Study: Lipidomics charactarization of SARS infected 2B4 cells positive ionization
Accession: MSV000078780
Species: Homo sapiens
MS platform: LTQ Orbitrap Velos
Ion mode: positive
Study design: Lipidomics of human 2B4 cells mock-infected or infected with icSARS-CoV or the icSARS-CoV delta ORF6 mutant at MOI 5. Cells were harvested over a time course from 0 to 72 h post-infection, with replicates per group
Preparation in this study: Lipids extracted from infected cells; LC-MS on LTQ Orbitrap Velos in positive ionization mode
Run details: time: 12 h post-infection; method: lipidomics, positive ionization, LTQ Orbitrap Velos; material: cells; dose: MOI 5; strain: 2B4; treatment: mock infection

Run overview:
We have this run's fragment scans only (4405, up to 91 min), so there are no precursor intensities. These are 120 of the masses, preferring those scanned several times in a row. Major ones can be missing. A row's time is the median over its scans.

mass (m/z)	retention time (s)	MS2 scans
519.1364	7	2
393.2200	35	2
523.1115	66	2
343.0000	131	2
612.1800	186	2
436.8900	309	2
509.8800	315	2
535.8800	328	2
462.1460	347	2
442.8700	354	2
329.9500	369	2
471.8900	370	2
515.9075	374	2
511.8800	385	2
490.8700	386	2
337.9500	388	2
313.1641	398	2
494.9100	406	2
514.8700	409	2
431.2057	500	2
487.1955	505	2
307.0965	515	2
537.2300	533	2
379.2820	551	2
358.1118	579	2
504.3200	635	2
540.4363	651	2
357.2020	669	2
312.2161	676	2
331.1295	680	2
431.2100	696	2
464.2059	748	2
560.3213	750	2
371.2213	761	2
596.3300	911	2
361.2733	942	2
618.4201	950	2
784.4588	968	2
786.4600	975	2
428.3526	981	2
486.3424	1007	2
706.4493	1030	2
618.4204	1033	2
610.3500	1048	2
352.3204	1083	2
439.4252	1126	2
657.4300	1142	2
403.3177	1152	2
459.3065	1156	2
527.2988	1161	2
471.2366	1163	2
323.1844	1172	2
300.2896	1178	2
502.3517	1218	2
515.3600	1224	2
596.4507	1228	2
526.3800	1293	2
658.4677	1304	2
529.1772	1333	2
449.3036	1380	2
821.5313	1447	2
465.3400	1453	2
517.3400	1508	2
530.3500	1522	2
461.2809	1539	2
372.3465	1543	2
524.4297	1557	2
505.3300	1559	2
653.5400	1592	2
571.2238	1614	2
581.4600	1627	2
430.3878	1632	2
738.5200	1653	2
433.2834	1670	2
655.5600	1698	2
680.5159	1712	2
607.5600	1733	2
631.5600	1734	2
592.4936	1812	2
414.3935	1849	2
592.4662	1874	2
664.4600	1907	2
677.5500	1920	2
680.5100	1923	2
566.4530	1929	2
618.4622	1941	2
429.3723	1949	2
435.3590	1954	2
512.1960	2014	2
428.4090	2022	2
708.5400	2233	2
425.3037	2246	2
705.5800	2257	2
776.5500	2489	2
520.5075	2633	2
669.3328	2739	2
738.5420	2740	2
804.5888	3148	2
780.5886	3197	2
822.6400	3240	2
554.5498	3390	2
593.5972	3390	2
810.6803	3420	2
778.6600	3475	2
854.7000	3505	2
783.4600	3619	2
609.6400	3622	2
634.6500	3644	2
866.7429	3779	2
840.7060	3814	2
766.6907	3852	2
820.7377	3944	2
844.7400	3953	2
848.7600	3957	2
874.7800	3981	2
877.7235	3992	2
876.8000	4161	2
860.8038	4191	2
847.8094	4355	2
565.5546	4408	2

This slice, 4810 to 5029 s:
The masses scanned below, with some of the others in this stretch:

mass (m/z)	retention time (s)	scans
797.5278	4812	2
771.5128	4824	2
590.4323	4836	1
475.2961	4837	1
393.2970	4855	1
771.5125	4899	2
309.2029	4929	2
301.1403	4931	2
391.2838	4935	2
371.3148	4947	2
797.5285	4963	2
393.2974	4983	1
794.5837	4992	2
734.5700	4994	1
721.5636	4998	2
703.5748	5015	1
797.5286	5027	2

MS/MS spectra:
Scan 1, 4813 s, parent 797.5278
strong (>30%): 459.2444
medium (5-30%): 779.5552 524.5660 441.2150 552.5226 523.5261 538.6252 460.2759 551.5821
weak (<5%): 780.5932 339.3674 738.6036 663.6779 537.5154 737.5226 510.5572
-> Tentative composition C42H79NaO10P+.

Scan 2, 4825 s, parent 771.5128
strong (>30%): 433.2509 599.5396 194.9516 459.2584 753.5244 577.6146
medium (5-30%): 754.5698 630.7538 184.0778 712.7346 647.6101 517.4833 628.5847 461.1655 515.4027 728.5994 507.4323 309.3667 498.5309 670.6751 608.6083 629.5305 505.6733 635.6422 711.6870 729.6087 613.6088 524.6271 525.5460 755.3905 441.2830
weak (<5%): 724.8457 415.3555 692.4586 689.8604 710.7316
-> Tentative composition C40H77NaO10P+. This scan alone may not settle the call.

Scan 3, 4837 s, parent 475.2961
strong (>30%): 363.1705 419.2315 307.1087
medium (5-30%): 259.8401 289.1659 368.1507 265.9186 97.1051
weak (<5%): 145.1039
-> Tentative composition C28H44O4P+. The call may need more than this one scan.
Peak assignments: m/z 307.1087 C16H20O4P+ | m/z 363.1705 C20H28O4P+
Chance of each structure for C28H43O4P [M+H]+: bis(2,4-ditert-butylphenyl) hydrogen phosphate, CC(C)(C)c1ccc(OP(=O)(O)Oc2ccc(C(C)(C)C)cc2C(C)(C)C)c(C(C)(C)C)c1, p=0.22 | bis(3,5-ditert-butyl-4-hydroxyphenyl)phosphinic acid, CC(C)(C)c1cc(P(=O)(O)c2cc(C(C)(C)C)c(O)c(C(C)(C)C)c2)cc(C(C)(C)C)c1O, p=0.04 | CC(C)(C)c1cc(-c2cc(C(C)(C)C)cc(C(C)(C)C)c2OP(O)O)c(O)c(C(C)(C)C)c1, p=0.03 | bis(3,5-ditert-butylphenyl) hydrogen phosphate, CC(C)(C)c1cc(OP(=O)(O)Oc2cc(C(C)(C)C)cc(C(C)(C)C)c2)cc(C(C)(C)C)c1, p=0.03 | not listed, p=0.68

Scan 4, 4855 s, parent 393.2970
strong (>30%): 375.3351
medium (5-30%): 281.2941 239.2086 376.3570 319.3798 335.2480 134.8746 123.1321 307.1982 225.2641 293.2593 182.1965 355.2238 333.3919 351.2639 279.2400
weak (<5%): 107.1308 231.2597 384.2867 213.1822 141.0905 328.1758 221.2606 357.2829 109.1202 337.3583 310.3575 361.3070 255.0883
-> Tentative composition C22H42NaO4+. This scan alone may not settle the call.

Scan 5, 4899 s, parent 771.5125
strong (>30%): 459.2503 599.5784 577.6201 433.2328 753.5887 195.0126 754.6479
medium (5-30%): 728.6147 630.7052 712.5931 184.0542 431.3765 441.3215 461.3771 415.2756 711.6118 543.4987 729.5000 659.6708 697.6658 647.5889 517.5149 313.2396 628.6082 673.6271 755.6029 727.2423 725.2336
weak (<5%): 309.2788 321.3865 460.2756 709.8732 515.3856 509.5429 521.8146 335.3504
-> Tentative composition C40H77NaO10P+.

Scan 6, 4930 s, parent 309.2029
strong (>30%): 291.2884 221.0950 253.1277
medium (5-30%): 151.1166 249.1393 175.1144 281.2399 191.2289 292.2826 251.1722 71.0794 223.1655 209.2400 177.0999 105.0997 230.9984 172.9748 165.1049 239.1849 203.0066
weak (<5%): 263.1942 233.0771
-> Tentative composition C16H30NaO4+. This scan alone may not settle the call. Much of the strong signal is not assigned to this ion.

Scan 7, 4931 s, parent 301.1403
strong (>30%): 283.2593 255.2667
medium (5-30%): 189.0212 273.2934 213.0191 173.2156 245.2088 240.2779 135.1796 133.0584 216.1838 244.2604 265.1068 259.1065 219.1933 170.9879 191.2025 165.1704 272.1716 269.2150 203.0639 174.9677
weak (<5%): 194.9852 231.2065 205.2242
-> Tentative composition C16H22NaO4+. Much of the strong signal is not assigned to this ion.

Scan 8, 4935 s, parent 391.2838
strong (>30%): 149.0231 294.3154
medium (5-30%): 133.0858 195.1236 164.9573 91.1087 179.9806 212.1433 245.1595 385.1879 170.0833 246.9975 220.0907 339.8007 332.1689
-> C24H39O4+; most likely C24H38O4 as [M+H]+. No structure assigned.
Peak assignments: m/z 149.0231 C8H5O3+
Chance of each structure for C24H38O4 [M+H]+: Dioctyl Phthalate, CCCCCCCCOC(=O)c1ccccc1C(=O)OCCCCCCCC, p=0.04 | Di-n-2-propylpentylphthalate, CCCC(CCC)COC(=O)c1ccccc1C(=O)OCC(CCC)CCC, p=0.03 | Diisooctyl phthalate, CC(C)CCCCCOC(=O)c1ccccc1C(=O)OCCCCCC(C)C, p=0.03 | not listed, p=0.90

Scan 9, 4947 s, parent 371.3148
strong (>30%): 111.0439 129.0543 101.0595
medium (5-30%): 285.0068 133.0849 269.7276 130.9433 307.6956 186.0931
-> [M+H]+ of C22H42O4; best candidate, uncertain: Di(2-ethylhexyl) adipate, CCCCC(CC)COC(=O)CCCCC(=O)OCC(CC)CCCC.
Peak assignments: m/z 101.0595 C5H9O2+ | m/z 111.0439 C6H7O2+ | m/z 129.0543 C6H9O3+
Chance of each structure for C22H42O4 [M+H]+: Di(2-ethylhexyl) adipate, CCCCC(CC)COC(=O)CCCCC(=O)OCC(CC)CCCC, p=0.55 | Dioctyl adipate, CCCCCCCCOC(=O)CCCCC(=O)OCCCCCCCC, p=0.10 | not listed, p=0.35

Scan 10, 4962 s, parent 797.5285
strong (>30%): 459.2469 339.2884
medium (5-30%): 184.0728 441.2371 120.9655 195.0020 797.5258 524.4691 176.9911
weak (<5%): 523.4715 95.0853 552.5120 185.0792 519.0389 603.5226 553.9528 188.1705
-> C42H79NaO10P+; most likely C42H79O10P as [M+Na]+. No structure assigned.
Peak assignments: m/z 95.0853 C7H11+ | m/z 195.0020 C3H9NaO6P+ | m/z 339.2884 C21H39O3+ | m/z 441.2371 C21H39NaO6P+ | m/z 459.2469 C21H41NaO7P+ | m/z 797.5258 C42H79NaO10P+ precursor

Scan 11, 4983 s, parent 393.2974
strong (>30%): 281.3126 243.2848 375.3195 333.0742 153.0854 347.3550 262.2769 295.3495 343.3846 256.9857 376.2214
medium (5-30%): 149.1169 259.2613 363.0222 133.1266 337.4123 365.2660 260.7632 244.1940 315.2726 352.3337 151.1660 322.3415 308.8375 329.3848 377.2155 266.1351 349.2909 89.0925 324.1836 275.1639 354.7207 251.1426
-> Neutral losses: C2H4 to 365.2660. Fragments with one fitting formula: 149.1169 C7H17O3+.

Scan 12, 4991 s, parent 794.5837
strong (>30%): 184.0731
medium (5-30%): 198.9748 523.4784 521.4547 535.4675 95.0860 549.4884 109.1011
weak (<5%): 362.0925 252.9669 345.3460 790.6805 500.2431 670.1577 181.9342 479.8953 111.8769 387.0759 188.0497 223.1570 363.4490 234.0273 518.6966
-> Fragments with one fitting formula: 109.1011 C8H13+, 95.0860 C7H11+.

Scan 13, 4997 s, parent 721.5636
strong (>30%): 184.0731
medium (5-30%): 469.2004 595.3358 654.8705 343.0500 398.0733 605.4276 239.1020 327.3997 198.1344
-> Probably SM 37:4;O2, C42H79N2O6P, as [M+H-H2O]+.
Peak assignments: m/z 184.0731 C5H15NO4P+

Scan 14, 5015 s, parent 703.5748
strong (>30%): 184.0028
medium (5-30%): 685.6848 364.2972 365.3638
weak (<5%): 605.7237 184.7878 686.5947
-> Candidate ion formulas, none certain: C39H80N2O6P+ 0.16.

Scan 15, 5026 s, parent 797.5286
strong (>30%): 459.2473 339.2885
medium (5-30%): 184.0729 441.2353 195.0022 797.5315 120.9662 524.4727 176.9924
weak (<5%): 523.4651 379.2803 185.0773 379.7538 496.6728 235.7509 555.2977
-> C42H79NaO10P+; most likely C42H79O10P as [M+Na]+. No structure assigned.
Peak assignments: m/z 176.9924 C3H7NaO5P+ | m/z 195.0022 C3H9NaO6P+ | m/z 339.2885 C21H39O3+ | m/z 379.2803 C21H40NaO4+ | m/z 441.2353 C21H39NaO6P+ | m/z 459.2473 C21H41NaO7P+ | m/z 797.5315 C42H79NaO10P+ precursor

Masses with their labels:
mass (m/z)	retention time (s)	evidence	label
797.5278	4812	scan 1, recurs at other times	tentatively C42H79NaO10P+ (perhaps background, or a peak's tail)
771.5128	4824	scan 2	tentatively C40H77NaO10P+
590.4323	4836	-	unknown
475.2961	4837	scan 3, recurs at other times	tentatively C28H44O4P+ (perhaps background, or a peak's tail)
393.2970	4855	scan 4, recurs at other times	tentatively C22H42NaO4+ (perhaps background, or a peak's tail)
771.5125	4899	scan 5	tentatively C40H77NaO10P+
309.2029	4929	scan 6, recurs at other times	tentatively C16H30NaO4+ (the spectrum may be mixed) (perhaps background, or a peak's tail)
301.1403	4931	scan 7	tentatively C16H22NaO4+ (the spectrum may be mixed)
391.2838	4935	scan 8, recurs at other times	probably C24H38O4 [M+H]+ (perhaps background, or a peak's tail)
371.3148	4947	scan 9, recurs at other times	tentatively Di(2-ethylhexyl) adipate, C22H42O4 [M+H]+, usually a lab contaminant (perhaps background, or a peak's tail)
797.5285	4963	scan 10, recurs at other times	probably C42H79O10P [M+Na]+ (perhaps background, or a peak's tail)
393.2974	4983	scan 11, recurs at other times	unknown (perhaps background, or a peak's tail)
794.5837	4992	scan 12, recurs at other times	unknown (perhaps background, or a peak's tail)
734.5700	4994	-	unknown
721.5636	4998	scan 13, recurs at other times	likely SM 37:4;O2, C42H79N2O6P [M+H-H2O]+ (perhaps background, or a peak's tail)
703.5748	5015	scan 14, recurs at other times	unknown (perhaps background, or a peak's tail)
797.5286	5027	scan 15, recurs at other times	probably C42H79O10P [M+Na]+ (perhaps background, or a peak's tail)